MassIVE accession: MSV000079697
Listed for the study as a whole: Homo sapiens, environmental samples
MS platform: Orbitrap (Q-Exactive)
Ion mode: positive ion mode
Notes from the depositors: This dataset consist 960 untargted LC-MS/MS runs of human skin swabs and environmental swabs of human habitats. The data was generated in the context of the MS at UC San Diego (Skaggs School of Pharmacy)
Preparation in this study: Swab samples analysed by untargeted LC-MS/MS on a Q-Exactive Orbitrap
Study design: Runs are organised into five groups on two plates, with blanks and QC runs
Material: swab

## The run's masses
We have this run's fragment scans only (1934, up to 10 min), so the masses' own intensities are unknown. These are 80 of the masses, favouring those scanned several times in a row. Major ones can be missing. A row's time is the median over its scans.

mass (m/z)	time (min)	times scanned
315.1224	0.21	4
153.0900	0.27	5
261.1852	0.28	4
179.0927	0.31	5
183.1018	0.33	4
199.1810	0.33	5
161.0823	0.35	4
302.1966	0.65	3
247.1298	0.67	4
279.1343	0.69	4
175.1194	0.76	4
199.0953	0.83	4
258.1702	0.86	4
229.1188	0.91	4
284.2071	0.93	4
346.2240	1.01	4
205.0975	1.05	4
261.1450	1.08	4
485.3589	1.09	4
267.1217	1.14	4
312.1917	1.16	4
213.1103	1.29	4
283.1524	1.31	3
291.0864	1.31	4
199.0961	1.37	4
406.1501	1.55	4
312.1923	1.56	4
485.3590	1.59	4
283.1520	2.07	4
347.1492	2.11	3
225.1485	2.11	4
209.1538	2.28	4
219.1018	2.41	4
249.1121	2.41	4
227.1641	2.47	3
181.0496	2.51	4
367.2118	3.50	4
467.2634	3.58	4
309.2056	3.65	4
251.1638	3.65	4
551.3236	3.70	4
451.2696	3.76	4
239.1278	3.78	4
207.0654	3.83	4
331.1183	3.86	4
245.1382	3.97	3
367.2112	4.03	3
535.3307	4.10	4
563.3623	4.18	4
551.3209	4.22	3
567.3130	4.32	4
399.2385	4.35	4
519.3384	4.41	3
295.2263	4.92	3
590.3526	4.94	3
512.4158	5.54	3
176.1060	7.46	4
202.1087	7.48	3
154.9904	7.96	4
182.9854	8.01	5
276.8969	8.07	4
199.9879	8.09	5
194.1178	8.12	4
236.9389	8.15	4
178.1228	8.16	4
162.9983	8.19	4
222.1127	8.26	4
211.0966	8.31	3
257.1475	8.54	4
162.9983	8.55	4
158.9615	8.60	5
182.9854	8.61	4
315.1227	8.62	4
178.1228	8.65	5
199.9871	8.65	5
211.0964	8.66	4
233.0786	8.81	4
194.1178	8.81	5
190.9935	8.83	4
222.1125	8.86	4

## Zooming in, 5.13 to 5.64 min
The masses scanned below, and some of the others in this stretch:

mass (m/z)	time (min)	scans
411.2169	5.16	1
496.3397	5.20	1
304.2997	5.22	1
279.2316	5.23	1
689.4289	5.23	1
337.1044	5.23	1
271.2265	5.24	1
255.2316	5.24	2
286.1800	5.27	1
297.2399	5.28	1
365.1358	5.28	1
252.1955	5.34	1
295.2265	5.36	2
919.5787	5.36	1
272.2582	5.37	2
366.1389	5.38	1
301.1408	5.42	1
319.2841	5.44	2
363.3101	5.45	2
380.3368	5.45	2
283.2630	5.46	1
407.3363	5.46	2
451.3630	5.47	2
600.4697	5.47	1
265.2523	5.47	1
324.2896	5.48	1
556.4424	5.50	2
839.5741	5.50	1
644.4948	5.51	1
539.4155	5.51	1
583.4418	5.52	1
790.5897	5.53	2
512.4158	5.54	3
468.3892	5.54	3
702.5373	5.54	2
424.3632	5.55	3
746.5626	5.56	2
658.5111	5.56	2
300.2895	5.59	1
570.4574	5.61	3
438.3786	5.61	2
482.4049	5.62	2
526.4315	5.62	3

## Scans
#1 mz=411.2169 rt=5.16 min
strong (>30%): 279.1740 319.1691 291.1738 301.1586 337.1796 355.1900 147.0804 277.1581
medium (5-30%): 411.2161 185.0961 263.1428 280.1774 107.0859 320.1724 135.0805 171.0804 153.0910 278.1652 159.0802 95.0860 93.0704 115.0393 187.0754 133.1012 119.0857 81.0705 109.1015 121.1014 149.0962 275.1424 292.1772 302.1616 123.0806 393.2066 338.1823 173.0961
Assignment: Tentative composition C25H31O5+. Estimated probability 0.59.
Peak assignments: 411.2161 precursor; 393.2066 C25H29O4+ (loss of H2O); 355.1900 C22H27O4+ (loss of C3H4O); 337.1796 C22H25O3+ (loss of C3H6O2); 319.1691 C22H23O2+ (loss of C3H8O3); 301.1586 C22H21O+; 291.1738 C21H23O+; 279.1740 C20H23O+; 277.1581 C20H21O+; 275.1424 C20H19O+; 263.1428 C19H19O+; 187.0754 C12H11O2+; 185.0961 C13H13O+; 173.0961 C12H13O+; 171.0804 C12H11O+; 159.0802 C11H11O+; 153.0910 C9H13O2+; 149.0962 C10H13O+; 147.0804 C10H11O+; 133.1012 C10H13+; 119.0857 C9H11+; 115.0393 C5H7O3+; 109.1015 C8H13+; 107.0859 C8H11+; 95.0860 C7H11+; 93.0704 C7H9+; 81.0705 C6H9+

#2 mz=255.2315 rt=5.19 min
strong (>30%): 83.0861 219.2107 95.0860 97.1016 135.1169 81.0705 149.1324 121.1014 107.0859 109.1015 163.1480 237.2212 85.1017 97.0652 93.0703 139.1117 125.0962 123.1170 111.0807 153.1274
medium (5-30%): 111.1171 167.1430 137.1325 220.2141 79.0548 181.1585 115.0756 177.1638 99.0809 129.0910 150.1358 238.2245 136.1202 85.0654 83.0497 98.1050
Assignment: Composition C16H31O2+; not identified further. Estimated probability 1.00. Class: Fatty Acyls.
Peak assignments: 237.2212 C16H29O+ (loss of H2O); 219.2107 C16H27+ (loss of 2 H2O); 181.1585 C12H21O+ (loss of C4H10O); 177.1638 C13H21+; 167.1430 C11H19O+ (loss of C5H12O); 153.1274 C10H17O+; 139.1117 C9H15O+; 137.1325 C10H17+; 135.1169 C10H15+; 129.0910 C7H13O2+; 123.1170 C9H15+; 115.0756 C6H11O2+; 111.1171 C8H15+; 111.0807 C7H11O+; 109.1015 C8H13+; 107.0859 C8H11+; 99.0809 C6H11O+; 97.1016 C7H13+; 97.0652 C6H9O+; 95.0860 C7H11+; 93.0703 C7H9+; 85.1017 C6H13+; 85.0654 C5H9O+; 83.0861 C6H11+; 83.0497 C5H7O+; 81.0705 C6H9+; 79.0548 C6H7+

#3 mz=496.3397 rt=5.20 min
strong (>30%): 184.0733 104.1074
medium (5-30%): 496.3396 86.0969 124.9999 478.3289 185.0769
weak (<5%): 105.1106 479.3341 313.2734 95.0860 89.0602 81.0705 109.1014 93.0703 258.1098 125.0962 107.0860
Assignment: Fragments are those of a lysophosphatidylcholine. Mass fits LPC 16:0, C24H50NO7P, as [M+H]+.
Peak assignments: 496.3396 precursor; 478.3289 C24H49NO6P+ (loss of H2O); 184.0733 C5H15NO4P+; 124.9999 C2H6O4P+; 104.1074 C5H14NO+; 86.0969 C5H12N+

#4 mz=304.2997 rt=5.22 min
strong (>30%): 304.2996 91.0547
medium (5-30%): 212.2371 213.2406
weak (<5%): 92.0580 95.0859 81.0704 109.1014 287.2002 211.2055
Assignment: Composition C21H38N+; not identified further. Estimated probability 1.00.
Peak assignments: 304.2996 precursor; 212.2371 C14H30N+ (loss of C7H8); 91.0547 C7H7+

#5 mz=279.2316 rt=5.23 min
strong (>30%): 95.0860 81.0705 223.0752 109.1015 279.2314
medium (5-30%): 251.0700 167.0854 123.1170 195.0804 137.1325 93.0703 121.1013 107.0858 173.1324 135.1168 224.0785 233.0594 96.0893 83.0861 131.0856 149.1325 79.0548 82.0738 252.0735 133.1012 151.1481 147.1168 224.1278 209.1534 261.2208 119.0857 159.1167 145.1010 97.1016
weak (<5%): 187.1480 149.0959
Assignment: Composition C18H31O2+; not identified further. Estimated probability 1.00.
Peak assignments: 279.2314 precursor; 261.2208 C18H29O+ (loss of H2O); 209.1534 C13H21O2+ (loss of C5H10); 151.1481 C11H19+; 149.1325 C11H17+; 149.0959 C10H13O+; 147.1168 C11H15+; 145.1010 C11H13+; 137.1325 C10H17+; 135.1168 C10H15+; 133.1012 C10H13+; 131.0856 C10H11+; 123.1170 C9H15+; 119.0857 C9H11+; 109.1015 C8H13+; 107.0858 C8H11+; 97.1016 C7H13+; 95.0860 C7H11+; 93.0703 C7H9+; 83.0861 C6H11+; 81.0705 C6H9+; 79.0548 C6H7+

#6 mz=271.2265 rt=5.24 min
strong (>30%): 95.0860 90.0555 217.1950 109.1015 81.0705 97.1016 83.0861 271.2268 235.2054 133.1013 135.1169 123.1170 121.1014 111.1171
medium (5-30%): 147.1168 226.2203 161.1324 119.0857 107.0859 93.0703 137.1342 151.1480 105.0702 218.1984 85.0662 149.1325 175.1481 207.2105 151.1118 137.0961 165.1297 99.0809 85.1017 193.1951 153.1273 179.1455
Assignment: Ion C16H31O3+, likely [M+H]+ of C16H30O3; structure open. Estimated probability 0.92.
Peak assignments: 271.2268 precursor; 235.2054 C16H27O+ (loss of 2 H2O); 217.1950 C16H25+ (loss of 3 H2O); 207.2105 C15H27+ (loss of CH2O2 + H2O); 193.1951 C14H25+ (loss of C2H6O3); 175.1481 C13H19+; 153.1273 C10H17O+; 151.1480 C11H19+; 149.1325 C11H17+; 147.1168 C11H15+; 137.0961 C9H13O+; 135.1169 C10H15+; 133.1013 C10H13+; 123.1170 C9H15+; 119.0857 C9H11+; 111.1171 C8H15+; 109.1015 C8H13+; 107.0859 C8H11+; 105.0702 C8H9+; 99.0809 C6H11O+; 97.1016 C7H13+; 95.0860 C7H11+; 93.0703 C7H9+; 85.1017 C6H13+; 83.0861 C6H11+; 81.0705 C6H9+

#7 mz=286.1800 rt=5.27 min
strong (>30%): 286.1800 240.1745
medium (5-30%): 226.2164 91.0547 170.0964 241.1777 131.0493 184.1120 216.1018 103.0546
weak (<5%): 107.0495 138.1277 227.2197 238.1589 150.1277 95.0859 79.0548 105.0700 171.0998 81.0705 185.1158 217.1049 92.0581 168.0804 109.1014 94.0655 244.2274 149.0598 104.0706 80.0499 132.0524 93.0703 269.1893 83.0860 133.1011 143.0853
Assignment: [M+H]+ of C18H23NO2; best candidate, uncertain: 2-(2-pentylpyrrol-1-yl)-3-phenylpropanoic acid, CCCCCc1cccn1C(Cc1ccccc1)C(=O)O. Estimated probability 0.61.
Ranked candidates for C18H23NO2 [M+H]+: 2-(2-pentylpyrrol-1-yl)-3-phenylpropanoic acid, CCCCCc1cccn1C(Cc1ccccc1)C(=O)O 61%; none of these 39%
Peak assignments: 286.1800 precursor; 240.1745 C17H22N+ (loss of CH2O2); 238.1589 C17H20N+ (loss of CH4O2); 216.1018 C13H14NO2+ (loss of C5H10); 184.1120 C13H14N+; 170.0964 C12H12N+; 150.1277 C10H16N+; 138.1277 C9H16N+; 131.0493 C9H7O+; 107.0495 C7H7O+; 103.0546 C8H7+; 95.0859 C7H11+; 91.0547 C7H7+

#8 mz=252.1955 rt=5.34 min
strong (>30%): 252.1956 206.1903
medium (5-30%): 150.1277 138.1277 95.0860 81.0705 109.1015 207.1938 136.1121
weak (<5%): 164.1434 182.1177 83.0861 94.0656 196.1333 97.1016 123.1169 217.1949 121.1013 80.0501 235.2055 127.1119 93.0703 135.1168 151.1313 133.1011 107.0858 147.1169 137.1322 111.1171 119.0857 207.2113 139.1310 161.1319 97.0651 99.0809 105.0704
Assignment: Composition C15H26NO2+; not identified further. Estimated probability 1.00.
Peak assignments: 252.1956 precursor; 206.1903 C14H24N+ (loss of CH2O2); 196.1333 C11H18NO2+ (loss of C4H8); 182.1177 C10H16NO2+ (loss of C5H10); 164.1434 C11H18N+ (loss of C4H8O2); 150.1277 C10H16N+; 147.1169 C11H15+; 138.1277 C9H16N+; 137.1322 C10H17+; 136.1121 C9H14N+; 135.1168 C10H15+; 133.1011 C10H13+; 127.1119 C8H15O+; 123.1169 C9H15+; 109.1015 C8H13+; 107.0858 C8H11+; 97.1016 C7H13+; 95.0860 C7H11+; 94.0656 C6H8N+; 93.0703 C7H9+; 83.0861 C6H11+; 81.0705 C6H9+; 80.0501 C5H6N+

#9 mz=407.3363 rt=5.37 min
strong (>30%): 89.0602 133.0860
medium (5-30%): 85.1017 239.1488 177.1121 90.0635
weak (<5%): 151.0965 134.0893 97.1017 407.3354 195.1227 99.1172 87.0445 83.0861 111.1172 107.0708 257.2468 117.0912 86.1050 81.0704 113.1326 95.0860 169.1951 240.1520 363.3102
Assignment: Formula C22H46O6, ion [M+H]+. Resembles Laureth-5 (O(CCO)CCOCCOCCOCCOCCCCCCCCCCCC) but not peak for peak; possibly an isomer. Chain isomers are possible.
Peak assignments: 407.3354 precursor; 239.1488 C10H23O6+; 195.1227 C8H19O5+; 169.1951 C12H25+; 151.0965 C6H15O4+; 117.0912 C6H13O2+; 113.1326 C8H17+; 111.1172 C8H15+; 99.1172 C7H15+; 97.1017 C7H13+; 85.1017 C6H13+

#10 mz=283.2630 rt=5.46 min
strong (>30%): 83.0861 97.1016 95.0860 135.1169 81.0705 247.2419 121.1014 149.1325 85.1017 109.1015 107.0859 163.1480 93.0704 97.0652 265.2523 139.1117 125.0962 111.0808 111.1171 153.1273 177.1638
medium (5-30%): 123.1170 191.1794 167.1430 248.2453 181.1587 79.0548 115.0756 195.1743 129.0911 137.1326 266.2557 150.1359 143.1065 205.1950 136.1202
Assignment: Composition C18H35O2+; not identified further. Estimated probability 1.00.
Peak assignments: 265.2523 C18H33O+ (loss of H2O); 247.2419 C18H31+ (loss of 2 H2O); 205.1950 C15H25+; 195.1743 C13H23O+ (loss of C5H12O); 181.1587 C12H21O+; 167.1430 C11H19O+; 153.1273 C10H17O+; 149.1325 C11H17+; 143.1065 C8H15O2+; 139.1117 C9H15O+; 137.1326 C10H17+; 135.1169 C10H15+; 129.0911 C7H13O2+; 123.1170 C9H15+; 115.0756 C6H11O2+; 111.1171 C8H15+; 111.0808 C7H11O+; 109.1015 C8H13+; 107.0859 C8H11+; 97.1016 C7H13+; 97.0652 C6H9O+; 95.0860 C7H11+; 93.0704 C7H9+; 85.1017 C6H13+; 83.0861 C6H11+; 81.0705 C6H9+; 79.0548 C6H7+

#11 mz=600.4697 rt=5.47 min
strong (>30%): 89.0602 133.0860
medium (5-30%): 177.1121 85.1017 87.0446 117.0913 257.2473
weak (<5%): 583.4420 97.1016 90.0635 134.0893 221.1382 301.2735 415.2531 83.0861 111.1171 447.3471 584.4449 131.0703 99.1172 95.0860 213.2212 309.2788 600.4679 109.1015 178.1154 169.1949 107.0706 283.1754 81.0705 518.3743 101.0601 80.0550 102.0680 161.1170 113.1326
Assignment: Composition C30H66NO10+; not identified further. Estimated probability 1.00.
Peak assignments: 600.4679 precursor; 583.4420 C30H63O10+ (loss of NH3); 257.2473 C16H33O2+; 177.1121 C8H17O4+; 133.0860 C6H13O3+; 117.0913 C6H13O2+; 97.1016 C7H13+; 89.0602 C4H9O2+; 87.0446 C4H7O2+; 85.1017 C6H13+

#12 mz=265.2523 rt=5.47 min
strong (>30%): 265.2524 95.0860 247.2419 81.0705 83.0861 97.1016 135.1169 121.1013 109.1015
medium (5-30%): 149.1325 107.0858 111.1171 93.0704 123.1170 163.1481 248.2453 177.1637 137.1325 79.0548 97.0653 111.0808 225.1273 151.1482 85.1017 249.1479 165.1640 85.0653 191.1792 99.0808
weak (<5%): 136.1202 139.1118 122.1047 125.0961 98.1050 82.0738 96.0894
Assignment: Composition C18H33O+; not identified further. Estimated probability 1.00.
Peak assignments: 265.2524 precursor; 247.2419 C18H31+ (loss of H2O); 191.1792 C14H23+ (loss of C4H10O); 177.1637 C13H21+ (loss of C5H12O); 165.1640 C12H21+; 163.1481 C12H19+; 151.1482 C11H19+; 149.1325 C11H17+; 139.1118 C9H15O+; 137.1325 C10H17+; 135.1169 C10H15+; 123.1170 C9H15+; 111.1171 C8H15+; 111.0808 C7H11O+; 109.1015 C8H13+; 107.0858 C8H11+; 99.0808 C6H11O+; 97.1016 C7H13+; 97.0653 C6H9O+; 95.0860 C7H11+; 93.0704 C7H9+; 85.1017 C6H13+; 85.0653 C5H9O+; 83.0861 C6H11+; 81.0705 C6H9+; 79.0548 C6H7+

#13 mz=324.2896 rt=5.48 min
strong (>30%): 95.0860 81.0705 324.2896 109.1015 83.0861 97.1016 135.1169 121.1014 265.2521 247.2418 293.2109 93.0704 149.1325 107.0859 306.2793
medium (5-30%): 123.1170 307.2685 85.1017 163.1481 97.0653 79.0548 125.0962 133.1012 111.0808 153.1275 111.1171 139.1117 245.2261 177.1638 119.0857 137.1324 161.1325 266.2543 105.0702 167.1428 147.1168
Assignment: Composition C20H38NO2+; not identified further. Estimated probability 0.99.
Peak assignments: 324.2896 precursor; 306.2793 C20H36NO+ (loss of H2O); 265.2521 C18H33O+ (loss of C2H5NO); 247.2418 C18H31+ (loss of C2H7NO2); 245.2261 C18H29+; 177.1638 C13H21+; 167.1428 C11H19O+; 163.1481 C12H19+; 161.1325 C12H17+; 153.1275 C10H17O+; 149.1325 C11H17+; 147.1168 C11H15+; 139.1117 C9H15O+; 137.1324 C10H17+; 135.1169 C10H15+; 133.1012 C10H13+; 123.1170 C9H15+; 119.0857 C9H11+; 111.1171 C8H15+; 111.0808 C7H11O+; 109.1015 C8H13+; 107.0859 C8H11+; 105.0702 C8H9+; 97.1016 C7H13+; 97.0653 C6H9O+; 95.0860 C7H11+; 93.0704 C7H9+; 85.1017 C6H13+; 83.0861 C6H11+; 81.0705 C6H9+; 79.0548 C6H7+

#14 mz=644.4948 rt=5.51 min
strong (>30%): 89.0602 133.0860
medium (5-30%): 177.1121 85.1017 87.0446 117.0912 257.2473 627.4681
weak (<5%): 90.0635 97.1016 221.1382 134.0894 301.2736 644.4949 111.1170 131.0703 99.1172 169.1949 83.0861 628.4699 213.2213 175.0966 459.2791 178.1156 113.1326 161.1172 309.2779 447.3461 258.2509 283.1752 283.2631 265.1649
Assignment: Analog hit: Polidocanol | CCCCCCCCCCCCOCCOCCOCCOCCOCCOCCOCCOCCOCCO | [M+NH4]+ | delta +44.0262 | +C2H4O. Formula C32H66O11, [M+NH4]+. Treat the relationship as a lead only.
Peak assignments: 644.4949 precursor; 627.4681 C32H67O11+ (loss of NH3); 459.2791 C20H43O11+; 301.2736 C18H37O3+; 283.1752 C12H27O7+; 265.1649 C12H25O6+; 257.2473 C16H33O2+; 221.1382 C10H21O5+; 213.2213 C14H29O+; 177.1121 C8H17O4+; 175.0966 C8H15O4+; 169.1949 C12H25+; 161.1172 C8H17O3+; 133.0860 C6H13O3+; 131.0703 C6H11O3+; 117.0912 C6H13O2+; 113.1326 C8H17+; 111.1170 C8H15+; 99.1172 C7H15+; 97.1016 C7H13+; 89.0602 C4H9O2+; 87.0446 C4H7O2+; 85.1017 C6H13+; 83.0861 C6H11+

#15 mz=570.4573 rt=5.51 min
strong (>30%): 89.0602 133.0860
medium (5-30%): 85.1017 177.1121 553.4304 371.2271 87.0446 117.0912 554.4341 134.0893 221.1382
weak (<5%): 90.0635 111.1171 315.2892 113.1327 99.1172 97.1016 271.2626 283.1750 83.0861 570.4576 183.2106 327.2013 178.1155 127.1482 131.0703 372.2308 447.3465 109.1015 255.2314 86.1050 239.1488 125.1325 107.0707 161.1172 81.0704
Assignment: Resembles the [M+NH4]+ spectrum of Polidocanol (CCCCCCCCCCCCOCCOCCOCCOCCOCCOCCOCCOCCOCCO, m/z 600.4681); the precursor differs by -CH2O. That gives C29H60O9 ([M+NH4]+). The formula is firmer than the structure.
Peak assignments: 570.4576 precursor; 553.4304 C29H61O9+ (loss of NH3); 371.2271 C16H35O9+; 327.2013 C14H31O8+; 283.1750 C12H27O7+; 271.2626 C17H35O2+; 239.1488 C10H23O6+; 221.1382 C10H21O5+; 183.2106 C13H27+; 177.1121 C8H17O4+; 161.1172 C8H17O3+; 133.0860 C6H13O3+; 131.0703 C6H11O3+; 127.1482 C9H19+; 125.1325 C9H17+; 117.0912 C6H13O2+; 113.1327 C8H17+; 111.1171 C8H15+; 107.0707 C4H11O3+; 99.1172 C7H15+; 97.1016 C7H13+; 89.0602 C4H9O2+; 87.0446 C4H7O2+; 85.1017 C6H13+; 83.0861 C6H11+

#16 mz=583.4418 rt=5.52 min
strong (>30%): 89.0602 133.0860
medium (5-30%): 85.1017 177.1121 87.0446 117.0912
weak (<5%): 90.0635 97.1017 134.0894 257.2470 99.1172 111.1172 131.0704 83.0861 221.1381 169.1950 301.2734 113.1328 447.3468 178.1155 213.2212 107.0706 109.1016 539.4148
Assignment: [M+H]+ of C30H62O10; probably Polidocanol, CCCCCCCCCCCCOCCOCCOCCOCCOCCOCCOCCOCCOCCO or a near isomer. Estimated probability 0.83.
Peak assignments: 177.1121 C8H17O4+; 133.0860 C6H13O3+; 117.0912 C6H13O2+; 97.1017 C7H13+; 89.0602 C4H9O2+; 87.0446 C4H7O2+; 85.1017 C6H13+

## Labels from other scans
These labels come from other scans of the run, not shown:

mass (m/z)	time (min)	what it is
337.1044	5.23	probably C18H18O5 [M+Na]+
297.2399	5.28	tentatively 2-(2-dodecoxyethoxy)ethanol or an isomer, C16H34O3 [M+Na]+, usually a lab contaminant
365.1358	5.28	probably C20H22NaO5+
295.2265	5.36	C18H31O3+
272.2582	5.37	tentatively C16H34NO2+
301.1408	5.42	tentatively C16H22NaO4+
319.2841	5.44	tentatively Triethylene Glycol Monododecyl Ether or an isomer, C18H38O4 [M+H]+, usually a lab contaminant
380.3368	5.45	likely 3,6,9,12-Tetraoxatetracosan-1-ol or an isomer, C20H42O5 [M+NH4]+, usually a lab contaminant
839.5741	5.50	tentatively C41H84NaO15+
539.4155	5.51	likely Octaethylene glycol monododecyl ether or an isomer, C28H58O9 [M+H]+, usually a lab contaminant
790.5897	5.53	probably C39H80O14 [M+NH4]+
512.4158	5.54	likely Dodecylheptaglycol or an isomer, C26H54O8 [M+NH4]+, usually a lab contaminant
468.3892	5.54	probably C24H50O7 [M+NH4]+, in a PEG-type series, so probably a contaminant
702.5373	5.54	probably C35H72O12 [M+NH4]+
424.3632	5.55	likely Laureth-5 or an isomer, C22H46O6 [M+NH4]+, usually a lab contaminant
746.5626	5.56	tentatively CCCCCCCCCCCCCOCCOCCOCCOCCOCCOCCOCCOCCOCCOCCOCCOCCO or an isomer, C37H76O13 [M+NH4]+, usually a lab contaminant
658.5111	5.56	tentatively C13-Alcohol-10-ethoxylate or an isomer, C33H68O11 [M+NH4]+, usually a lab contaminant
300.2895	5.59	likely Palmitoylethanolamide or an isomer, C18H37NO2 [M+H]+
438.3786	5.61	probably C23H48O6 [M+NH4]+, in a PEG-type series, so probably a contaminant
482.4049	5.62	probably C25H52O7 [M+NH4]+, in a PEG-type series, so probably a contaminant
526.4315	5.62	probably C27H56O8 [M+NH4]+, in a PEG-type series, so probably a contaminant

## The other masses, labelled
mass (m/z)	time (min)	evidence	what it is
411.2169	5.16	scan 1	tentatively C25H31O5+
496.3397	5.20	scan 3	LPC 16:0, C24H50NO7P [M+H]+
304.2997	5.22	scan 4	C21H38N+
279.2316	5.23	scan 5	C18H31O2+
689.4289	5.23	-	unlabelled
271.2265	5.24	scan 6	probably C16H30O3 [M+H]+
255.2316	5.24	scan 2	C16H31O2+
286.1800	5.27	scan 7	tentatively 2-(2-pentylpyrrol-1-yl)-3-phenylpropanoic acid, C18H23NO2 [M+H]+
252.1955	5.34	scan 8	C15H26NO2+
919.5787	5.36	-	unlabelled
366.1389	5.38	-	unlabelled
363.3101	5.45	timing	probably [M+H]+ of the molecule that gives 380.3368 (likely 3,6,9,12-Tetraoxatetracosan-1-ol or an isomer), usually a lab contaminant
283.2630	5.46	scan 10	C18H35O2+
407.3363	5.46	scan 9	tentatively Laureth-5 or an isomer, C22H46O6 [M+H]+, usually a lab contaminant
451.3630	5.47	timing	probably [M+H]+ of the molecule that gives 468.3892 (C24H50O7), in a PEG-type series, so probably a contaminant
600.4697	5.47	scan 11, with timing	probably [M+NH4]+ of the molecule that gives 583.4418 (likely Polidocanol or an isomer), usually a lab contaminant
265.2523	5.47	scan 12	C18H33O+
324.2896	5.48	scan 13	C20H38NO2+
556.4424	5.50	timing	probably [M+NH4]+ of the molecule that gives 539.4155 (likely Octaethylene glycol monododecyl ether or an isomer), usually a lab contaminant
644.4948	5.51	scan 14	probably C32H66O11 [M+NH4]+, in a PEG-type series, so probably a contaminant
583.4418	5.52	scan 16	likely Polidocanol or an isomer, C30H62O10 [M+H]+, usually a lab contaminant
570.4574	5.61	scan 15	probably C29H60O9 [M+NH4]+, in a PEG-type series, so probably a contaminant

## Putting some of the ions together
- At 5.45 min, 2 masses probably come from one molecule, likely 3,6,9,12-Tetraoxatetracosan-1-ol or an isomer (C20H42O5), usually a lab contaminant: 380.3368 [M+NH4]+ and 363.3101 [M+H]+.
- At 5.51 min, 2 masses probably come from one molecule, likely Octaethylene glycol monododecyl ether or an isomer (C28H58O9), usually a lab contaminant: 539.4155 [M+H]+ and 556.4424 [M+NH4]+.
- At 5.52 min, 2 masses probably come from one molecule, likely Polidocanol or an isomer (C30H62O10), usually a lab contaminant: 583.4418 [M+H]+ and 600.4697 [M+NH4]+.
- At 5.54 min, 2 masses probably come from one molecule, C24H50O7, in a PEG-type series, so probably a contaminant: 468.3892 [M+NH4]+ and 451.3630 [M+H]+.